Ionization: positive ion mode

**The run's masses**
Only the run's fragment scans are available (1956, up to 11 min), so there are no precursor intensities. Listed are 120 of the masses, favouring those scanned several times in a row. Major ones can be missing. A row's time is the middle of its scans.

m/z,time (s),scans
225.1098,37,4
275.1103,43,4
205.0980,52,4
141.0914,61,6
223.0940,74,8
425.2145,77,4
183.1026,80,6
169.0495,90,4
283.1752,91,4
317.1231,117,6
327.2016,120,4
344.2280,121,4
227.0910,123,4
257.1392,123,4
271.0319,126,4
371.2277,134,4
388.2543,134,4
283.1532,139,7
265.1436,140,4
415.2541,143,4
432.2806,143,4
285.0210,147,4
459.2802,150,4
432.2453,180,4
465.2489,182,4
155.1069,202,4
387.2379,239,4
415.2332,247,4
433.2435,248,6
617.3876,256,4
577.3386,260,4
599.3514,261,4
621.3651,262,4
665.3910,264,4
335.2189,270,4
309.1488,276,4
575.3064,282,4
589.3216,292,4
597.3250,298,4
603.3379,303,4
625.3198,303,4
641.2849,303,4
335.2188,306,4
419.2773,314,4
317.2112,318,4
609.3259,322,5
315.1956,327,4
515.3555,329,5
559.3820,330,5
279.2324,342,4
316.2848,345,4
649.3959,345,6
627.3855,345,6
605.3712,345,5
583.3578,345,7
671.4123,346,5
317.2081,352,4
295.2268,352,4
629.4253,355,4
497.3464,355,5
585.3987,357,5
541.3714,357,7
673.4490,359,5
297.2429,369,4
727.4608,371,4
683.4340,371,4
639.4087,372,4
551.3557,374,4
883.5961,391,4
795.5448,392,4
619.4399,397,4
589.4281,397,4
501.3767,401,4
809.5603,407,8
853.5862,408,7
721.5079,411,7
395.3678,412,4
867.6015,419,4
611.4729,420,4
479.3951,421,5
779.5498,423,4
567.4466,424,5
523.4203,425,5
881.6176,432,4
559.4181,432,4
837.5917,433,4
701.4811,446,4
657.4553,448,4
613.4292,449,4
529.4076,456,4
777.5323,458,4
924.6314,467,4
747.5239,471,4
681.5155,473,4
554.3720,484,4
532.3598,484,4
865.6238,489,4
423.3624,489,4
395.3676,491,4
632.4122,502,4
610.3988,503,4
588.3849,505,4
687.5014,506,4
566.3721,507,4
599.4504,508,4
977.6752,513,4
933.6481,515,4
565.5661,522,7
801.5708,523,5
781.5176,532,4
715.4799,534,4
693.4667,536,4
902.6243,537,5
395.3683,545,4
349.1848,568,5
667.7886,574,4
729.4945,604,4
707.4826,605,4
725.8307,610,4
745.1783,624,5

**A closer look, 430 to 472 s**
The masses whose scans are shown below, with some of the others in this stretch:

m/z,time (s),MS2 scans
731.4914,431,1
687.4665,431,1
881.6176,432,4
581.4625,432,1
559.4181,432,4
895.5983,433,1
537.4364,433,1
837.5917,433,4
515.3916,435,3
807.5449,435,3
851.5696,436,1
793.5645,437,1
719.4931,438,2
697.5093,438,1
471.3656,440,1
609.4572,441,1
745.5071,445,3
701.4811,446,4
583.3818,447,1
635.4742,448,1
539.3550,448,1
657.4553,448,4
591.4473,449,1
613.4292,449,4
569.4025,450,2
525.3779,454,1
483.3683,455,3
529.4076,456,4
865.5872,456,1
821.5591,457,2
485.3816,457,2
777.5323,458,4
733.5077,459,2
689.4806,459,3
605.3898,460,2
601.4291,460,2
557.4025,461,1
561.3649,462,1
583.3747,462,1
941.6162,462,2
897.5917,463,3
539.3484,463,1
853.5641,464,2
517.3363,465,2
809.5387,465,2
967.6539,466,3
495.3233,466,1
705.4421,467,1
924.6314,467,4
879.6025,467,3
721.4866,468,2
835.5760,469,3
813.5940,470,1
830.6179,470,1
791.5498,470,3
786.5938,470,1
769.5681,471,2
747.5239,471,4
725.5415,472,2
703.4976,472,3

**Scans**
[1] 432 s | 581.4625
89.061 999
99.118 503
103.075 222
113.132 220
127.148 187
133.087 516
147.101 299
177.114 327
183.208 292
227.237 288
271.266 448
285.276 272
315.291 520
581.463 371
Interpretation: Best ion formula, uncertain: C31H65O9+. This scan alone may not settle the call.

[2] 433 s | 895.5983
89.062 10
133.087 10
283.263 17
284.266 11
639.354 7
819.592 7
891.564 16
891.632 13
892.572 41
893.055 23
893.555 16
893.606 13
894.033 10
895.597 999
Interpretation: Best ion formula, uncertain: C44H88NaO16+. This ion alone may not settle the call.

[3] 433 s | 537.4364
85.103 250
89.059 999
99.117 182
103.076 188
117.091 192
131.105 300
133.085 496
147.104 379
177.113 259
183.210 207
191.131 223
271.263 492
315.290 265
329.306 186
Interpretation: Best ion formula, uncertain: C29H61O8+. This ion alone may not settle the call. Estimated probability 0.73.
Peaks:
  99.117 C7H15+
  103.076 C5H11O2+
  117.091 C6H13O2+
  183.210 C13H27+
  271.263 C17H35O2+
  315.290 C19H39O3+
  329.306 C20H41O3+

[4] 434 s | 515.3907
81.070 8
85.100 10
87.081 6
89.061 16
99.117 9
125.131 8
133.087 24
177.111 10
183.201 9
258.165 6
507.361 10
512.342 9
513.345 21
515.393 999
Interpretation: Best ion formula, uncertain: C27H56NaO7+. This scan alone may not settle the call.

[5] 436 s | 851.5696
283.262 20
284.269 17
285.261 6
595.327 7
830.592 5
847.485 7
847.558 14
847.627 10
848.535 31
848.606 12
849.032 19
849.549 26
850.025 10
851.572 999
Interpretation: Best ion formula, uncertain: C42H84NaO15+. This ion alone may not settle the call.

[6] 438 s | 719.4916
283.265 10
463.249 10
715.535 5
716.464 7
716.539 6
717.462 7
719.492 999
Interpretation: Tentatively CCCCCCCCCCCCCCCC(=O)OCCOCCOCCOCCOCCOCCOCCOCCOCCOCCO or a related isomer (C36H72O12, [M+Na]+).

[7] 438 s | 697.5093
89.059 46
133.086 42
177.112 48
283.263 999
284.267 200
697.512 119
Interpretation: Comes out with scan 6, and the two masses fit one molecule, C36H72O12, as [M+Na]+ there and [M+H]+ here. Tentatively CCCCCCCCCCCCCCCC(=O)OCCOCCOCCOCCOCCOCCOCCOCCOCCOCCO or a related isomer (C36H72O12, [M+H]+). Estimated probability 0.63. Likely class: Fatty Acyls.
Peaks:
  89.059 C4H9O2+
  133.086 C6H13O3+
  177.112 C8H17O4+
  283.263 C18H35O2+
  697.512 C36H73O12+ (precursor)

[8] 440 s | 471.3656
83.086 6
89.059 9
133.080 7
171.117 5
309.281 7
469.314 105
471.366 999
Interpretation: Best ion formula, uncertain: C27H51O6+. This scan alone may not settle the call.

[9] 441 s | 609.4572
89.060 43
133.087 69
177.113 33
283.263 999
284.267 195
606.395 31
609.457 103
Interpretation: Best ion formula, uncertain: C32H65O10+. This scan alone may not settle the call. Estimated probability 0.81.
Peaks:
  89.060 C4H9O2+
  283.263 C18H35O2+
Ranked candidates for C32H64O10 [M+H]+:
  CCCCCCCCCCCCCCCC(=O)OCCOCCOCCOCCOCCOCCOCCOCCO: 15%
  none of these: 85%

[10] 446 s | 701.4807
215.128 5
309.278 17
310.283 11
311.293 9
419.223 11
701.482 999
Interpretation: Tentatively CCCCCCCCC=CCCCCCCCC(=O)OCCOCCOCCOCCOCCOCCOCCOCCOCCO or a related isomer (C36H70O11, [M+Na]+). Estimated probability 0.64.
Peaks:
  215.128 C11H19O4+
  309.278 C20H37O2+
  311.293 C20H39O2+
  419.223 C18H36NaO9+
  701.482 C36H70NaO11+ (precursor)

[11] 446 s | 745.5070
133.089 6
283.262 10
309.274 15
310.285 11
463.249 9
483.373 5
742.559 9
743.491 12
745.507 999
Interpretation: Best ion formula, uncertain: C38H74NaO12+.

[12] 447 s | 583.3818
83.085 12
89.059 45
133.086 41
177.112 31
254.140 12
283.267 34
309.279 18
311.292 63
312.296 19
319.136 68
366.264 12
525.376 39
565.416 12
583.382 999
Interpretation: By mass alone: 133.086 C6H13O3+, 89.059 C4H9O2+, 83.085 C6H11+. Commonly read as 133.086 (polyethylene glycol unit), 89.059 (polyethylene glycol unit), though other structures fit.

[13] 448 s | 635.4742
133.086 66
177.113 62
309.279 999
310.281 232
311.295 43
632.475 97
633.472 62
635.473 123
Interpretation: Tentatively CCCCCCCCC=CCCCCCCCC(=O)OCCOCCOCCOCCOCCOCCOCCOCCO or a related isomer (C34H66O10, [M+H]+). Estimated probability 0.53.
Peaks:
  309.279 C20H37O2+
  311.295 C20H39O2+
  635.473 C34H67O10+ (precursor)

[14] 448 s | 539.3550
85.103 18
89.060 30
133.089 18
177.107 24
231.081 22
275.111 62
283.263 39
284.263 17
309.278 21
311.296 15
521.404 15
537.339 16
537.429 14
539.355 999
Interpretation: Best ion formula, uncertain: C28H52NaO8+.

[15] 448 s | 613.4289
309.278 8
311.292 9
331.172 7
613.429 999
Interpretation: Likely formula C32H62O9 ([M+Na]+, ion C32H62NaO9+). Estimated probability 0.84. Likely class: Fatty Acyls.
Peaks:
  309.278 C20H37O2+
  331.172 C14H28NaO7+
  613.429 C32H62NaO9+ (precursor)
Ranked candidates for C32H62O9 [M+Na]+:
  CCCCCCCCC=CCCCCCCCC(=O)OCCOCCOCCOCCOCCOCCOCCO (in silico): 20%
  none of these: 80%

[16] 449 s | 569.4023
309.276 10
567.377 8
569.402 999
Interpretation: Likely formula C30H58O8 ([M+Na]+, ion C30H58NaO8+). This scan alone may not settle the call. Estimated probability 0.75.
Peaks:
  309.276 C18H38NaO2+
  569.402 C30H58NaO8+ (precursor)
Ranked candidates for C30H58O8 [M+Na]+:
  CCCCCCCCC=CCCCCCCCC(=O)OCCOCCOCCOCCOCCOCCO: 35%
  none of these: 65%

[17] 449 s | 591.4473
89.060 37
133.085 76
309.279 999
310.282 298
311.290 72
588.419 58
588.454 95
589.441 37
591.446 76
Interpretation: Appears at about the same time as scan 15, and together they fit one molecule, C32H62O9, as [M+Na]+ there and [M+H]+ here. That would make the ion C32H63O9+.
Peaks:
  309.279 C20H37O2+
  591.446 C32H63O9+ (precursor)
Ranked candidates for C32H62O9 [M+H]+:
  CCCCCCCCC=CCCCCCCCC(=O)OCCOCCOCCOCCOCCOCCOCCO (in silico): 18%
  none of these: 82%

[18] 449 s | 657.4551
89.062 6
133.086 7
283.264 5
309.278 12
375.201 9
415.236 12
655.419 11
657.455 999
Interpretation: Appears at about the same time as scan 13, and the two masses fit one molecule, C34H66O10, as [M+H]+ there and [M+Na]+ here. The ion is then C34H66NaO10+.
Peaks:
  283.264 C18H35O2+
  309.278 C20H37O2+
  375.201 C18H31O8+
  657.455 C34H66NaO10+ (precursor)
Ranked candidates for C34H66O10 [M+Na]+:
  CCCCCCCCC=CCCCCCCCC(=O)OCCOCCOCCOCCOCCOCCOCCOCCO: 45%
  C=COCCOCCOCCOCCOCCOCCOCCOCCOC(=O)CCCCCCCCCCCCCCC: 6%
  none of these: 49%

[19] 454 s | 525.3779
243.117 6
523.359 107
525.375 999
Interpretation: Best ion formula, uncertain: C28H54NaO7+. This scan alone may not settle the call.

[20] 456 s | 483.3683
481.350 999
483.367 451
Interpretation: Best ion formula, uncertain: C28H51O6+. This scan alone may not settle the call.

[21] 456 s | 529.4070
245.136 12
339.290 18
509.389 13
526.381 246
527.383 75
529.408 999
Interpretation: Best ion formula, uncertain: C28H58NaO7+. This ion alone may not settle the call.

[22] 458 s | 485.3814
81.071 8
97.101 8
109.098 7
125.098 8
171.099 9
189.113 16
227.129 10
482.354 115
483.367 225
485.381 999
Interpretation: Best ion formula, uncertain: C26H54NaO6+. This scan alone may not settle the call.

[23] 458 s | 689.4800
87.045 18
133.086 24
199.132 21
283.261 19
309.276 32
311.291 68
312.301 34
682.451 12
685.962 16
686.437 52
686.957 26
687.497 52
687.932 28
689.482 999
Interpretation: By mass alone: 133.086 C6H13O3+. Commonly read as 133.086 (polyethylene glycol unit), though other structures fit.

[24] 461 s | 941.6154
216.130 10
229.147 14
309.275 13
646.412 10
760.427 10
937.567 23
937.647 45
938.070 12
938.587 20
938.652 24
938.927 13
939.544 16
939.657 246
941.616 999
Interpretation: Best ion formula, uncertain: C46H94KO16+. This ion alone may not settle the call.

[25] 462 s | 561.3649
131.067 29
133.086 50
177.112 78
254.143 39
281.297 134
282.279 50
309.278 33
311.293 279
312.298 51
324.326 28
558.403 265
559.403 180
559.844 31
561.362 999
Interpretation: By mass alone: 133.086 C6H13O3+. Commonly read as 133.086 (polyethylene glycol unit), though other structures fit.

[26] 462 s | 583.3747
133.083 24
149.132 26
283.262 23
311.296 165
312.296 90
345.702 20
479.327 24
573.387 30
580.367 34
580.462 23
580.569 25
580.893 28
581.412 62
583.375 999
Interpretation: By mass alone: 149.132 C11H17+.

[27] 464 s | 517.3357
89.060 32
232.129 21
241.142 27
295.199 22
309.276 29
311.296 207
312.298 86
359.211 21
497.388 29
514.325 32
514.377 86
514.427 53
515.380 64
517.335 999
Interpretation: Best ion formula, uncertain: C27H49O9+. This scan alone may not settle the call.

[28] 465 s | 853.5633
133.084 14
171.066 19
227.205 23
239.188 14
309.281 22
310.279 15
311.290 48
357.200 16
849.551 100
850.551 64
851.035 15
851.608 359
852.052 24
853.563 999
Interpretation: Best ion formula, uncertain: C42H86KO14+. This ion alone may not settle the call.

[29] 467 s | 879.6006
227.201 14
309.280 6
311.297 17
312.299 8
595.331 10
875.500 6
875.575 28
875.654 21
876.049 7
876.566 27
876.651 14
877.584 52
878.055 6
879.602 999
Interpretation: Best ion formula, uncertain: C44H88NaO15+. This ion alone may not settle the call.

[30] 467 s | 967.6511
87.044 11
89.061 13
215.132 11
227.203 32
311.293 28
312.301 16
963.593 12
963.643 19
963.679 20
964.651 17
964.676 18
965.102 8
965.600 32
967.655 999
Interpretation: Best ion formula, uncertain: C48H96NaO17+. This ion alone may not settle the call.

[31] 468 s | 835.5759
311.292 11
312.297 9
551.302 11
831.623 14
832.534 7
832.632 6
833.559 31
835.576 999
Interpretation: Best ion formula, uncertain: C42H84NaO14+. This ion alone may not settle the call.

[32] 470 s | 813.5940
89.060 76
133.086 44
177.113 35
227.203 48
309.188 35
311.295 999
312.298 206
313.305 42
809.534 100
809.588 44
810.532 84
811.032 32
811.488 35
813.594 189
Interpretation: Best ion formula, uncertain: C42H85O14+. This scan alone may not settle the call.

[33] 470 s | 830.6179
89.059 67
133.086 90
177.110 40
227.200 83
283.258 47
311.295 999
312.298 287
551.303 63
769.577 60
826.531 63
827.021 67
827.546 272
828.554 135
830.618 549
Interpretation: Tentatively CCCCCCCCCCCCCCCCCC(=O)OCCOCCOCCOCCOCCOCCOCCOCCOCCOCCOCCOCCO or a related isomer (C42H84O14, [M+NH4]+). This scan alone may not settle the call. Estimated probability 0.61.
Peaks:
  89.059 C4H9O2+
  133.086 C6H13O3+
  227.200 C14H27O2+
  311.295 C20H39O2+
  830.618 C42H88NO14+ (precursor)

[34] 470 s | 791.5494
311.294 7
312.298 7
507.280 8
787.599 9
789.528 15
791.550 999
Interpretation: Best ion formula, uncertain: C40H80NaO13+. This ion alone may not settle the call.

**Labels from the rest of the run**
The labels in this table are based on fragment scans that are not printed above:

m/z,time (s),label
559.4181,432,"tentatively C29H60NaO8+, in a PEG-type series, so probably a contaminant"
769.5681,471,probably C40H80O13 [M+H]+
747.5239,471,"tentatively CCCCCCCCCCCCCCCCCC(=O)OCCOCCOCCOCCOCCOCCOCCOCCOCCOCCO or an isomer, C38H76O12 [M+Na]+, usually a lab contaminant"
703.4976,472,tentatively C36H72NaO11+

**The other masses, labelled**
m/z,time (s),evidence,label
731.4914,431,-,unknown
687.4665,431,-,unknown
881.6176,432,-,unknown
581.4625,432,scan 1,tentatively C31H65O9+
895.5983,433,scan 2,tentatively C44H88NaO16+
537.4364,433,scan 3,tentatively C29H61O8+
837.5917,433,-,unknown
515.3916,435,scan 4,"tentatively C27H56NaO7+, in a PEG-type series, so probably a contaminant"
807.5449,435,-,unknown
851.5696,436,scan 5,tentatively C42H84NaO15+
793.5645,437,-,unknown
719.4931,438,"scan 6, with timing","probably [M+Na]+ of the molecule that gives 697.5093 (C36H72O12), usually a lab contaminant"
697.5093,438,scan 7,"tentatively CCCCCCCCCCCCCCCC(=O)OCCOCCOCCOCCOCCOCCOCCOCCOCCOCCO or an isomer, C36H72O12 [M+H]+, usually a lab contaminant"
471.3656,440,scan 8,"tentatively C27H51O6+, in a PEG-type series, so probably a contaminant"
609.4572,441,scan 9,tentatively C32H65O10+
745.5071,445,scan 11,"tentatively C38H74NaO12+, in a PEG-type series, so probably a contaminant"
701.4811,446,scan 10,"tentatively CCCCCCCCC=CCCCCCCCC(=O)OCCOCCOCCOCCOCCOCCOCCOCCOCCO or an isomer, C36H70O11 [M+Na]+, usually a lab contaminant"
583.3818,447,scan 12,unknown
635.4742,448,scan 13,"tentatively CCCCCCCCC=CCCCCCCCC(=O)OCCOCCOCCOCCOCCOCCOCCOCCO or an isomer, C34H66O10 [M+H]+, usually a lab contaminant"
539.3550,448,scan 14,tentatively C28H52NaO8+
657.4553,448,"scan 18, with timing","probably [M+Na]+ of the molecule that gives 635.4742 (C34H66O10), usually a lab contaminant"
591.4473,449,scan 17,probably C32H62O9 [M+H]+
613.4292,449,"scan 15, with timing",probably [M+Na]+ of the molecule that gives 591.4473 (C32H62O9)
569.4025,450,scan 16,"probably C30H58O8 [M+Na]+, in a PEG-type series, so probably a contaminant"
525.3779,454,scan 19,"tentatively C28H54NaO7+, in a PEG-type series, so probably a contaminant"
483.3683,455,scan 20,tentatively C28H51O6+
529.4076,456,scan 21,tentatively C28H58NaO7+
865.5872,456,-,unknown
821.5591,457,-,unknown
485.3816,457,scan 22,tentatively C26H54NaO6+
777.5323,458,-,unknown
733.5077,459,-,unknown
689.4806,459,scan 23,unknown
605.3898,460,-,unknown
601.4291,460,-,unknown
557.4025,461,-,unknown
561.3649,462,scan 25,unknown
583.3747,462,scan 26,unknown
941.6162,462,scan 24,tentatively C46H94KO16+
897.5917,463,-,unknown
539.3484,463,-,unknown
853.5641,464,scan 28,tentatively C42H86KO14+
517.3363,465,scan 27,tentatively C27H49O9+
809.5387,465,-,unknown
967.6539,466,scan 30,tentatively C48H96NaO17+
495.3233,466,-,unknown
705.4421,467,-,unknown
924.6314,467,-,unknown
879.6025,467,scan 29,tentatively C44H88NaO15+
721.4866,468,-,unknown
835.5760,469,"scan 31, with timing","probably [M+Na]+ of the molecule that gives 830.6179 (C42H84O14), usually a lab contaminant"
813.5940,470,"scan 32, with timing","probably [M+H]+ of the molecule that gives 830.6179 (C42H84O14), usually a lab contaminant"
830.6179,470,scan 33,"tentatively CCCCCCCCCCCCCCCCCC(=O)OCCOCCOCCOCCOCCOCCOCCOCCOCCOCCOCCOCCO or an isomer, C42H84O14 [M+NH4]+, usually a lab contaminant"
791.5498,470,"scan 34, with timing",probably [M+Na]+ of the molecule that gives 769.5681 (C40H80O13)
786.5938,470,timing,probably [M+NH4]+ of the molecule that gives 769.5681 (C40H80O13)
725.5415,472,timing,"probably [M+H]+ of the molecule that gives 747.5239 (C38H76O12), usually a lab contaminant"

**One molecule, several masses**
- At 438 s, 2 masses probably come from one molecule, tentatively CCCCCCCCCCCCCCCC(=O)OCCOCCOCCOCCOCCOCCOCCOCCOCCOCCO or an isomer (C36H72O12), usually a lab contaminant: 697.5093 [M+H]+ and 719.4931 [M+Na]+.
- At 448 s, 2 masses probably come from one molecule, tentatively CCCCCCCCC=CCCCCCCCC(=O)OCCOCCOCCOCCOCCOCCOCCOCCO or an isomer (C34H66O10), usually a lab contaminant: 635.4742 [M+H]+ and 657.4553 [M+Na]+.
- At 449 s, 2 masses probably come from one molecule, C32H62O9: 591.4473 [M+H]+ and 613.4292 [M+Na]+.
- At 470 s, 3 masses probably come from one molecule, tentatively CCCCCCCCCCCCCCCCCC(=O)OCCOCCOCCOCCOCCOCCOCCOCCOCCOCCOCCOCCO or an isomer (C42H84O14), usually a lab contaminant: 830.6179 [M+NH4]+, 813.5940 [M+H]+ and 835.5760 [M+Na]+.
- At 471 s, 3 masses probably come from one molecule, C40H80O13: 769.5681 [M+H]+, 791.5498 [M+Na]+ and 786.5938 [M+NH4]+.
- At 471 s, 2 masses probably come from one molecule, tentatively CCCCCCCCCCCCCCCCCC(=O)OCCOCCOCCOCCOCCOCCOCCOCCOCCOCCO or an isomer (C38H76O12), usually a lab contaminant: 747.5239 [M+Na]+ and 725.5415 [M+H]+.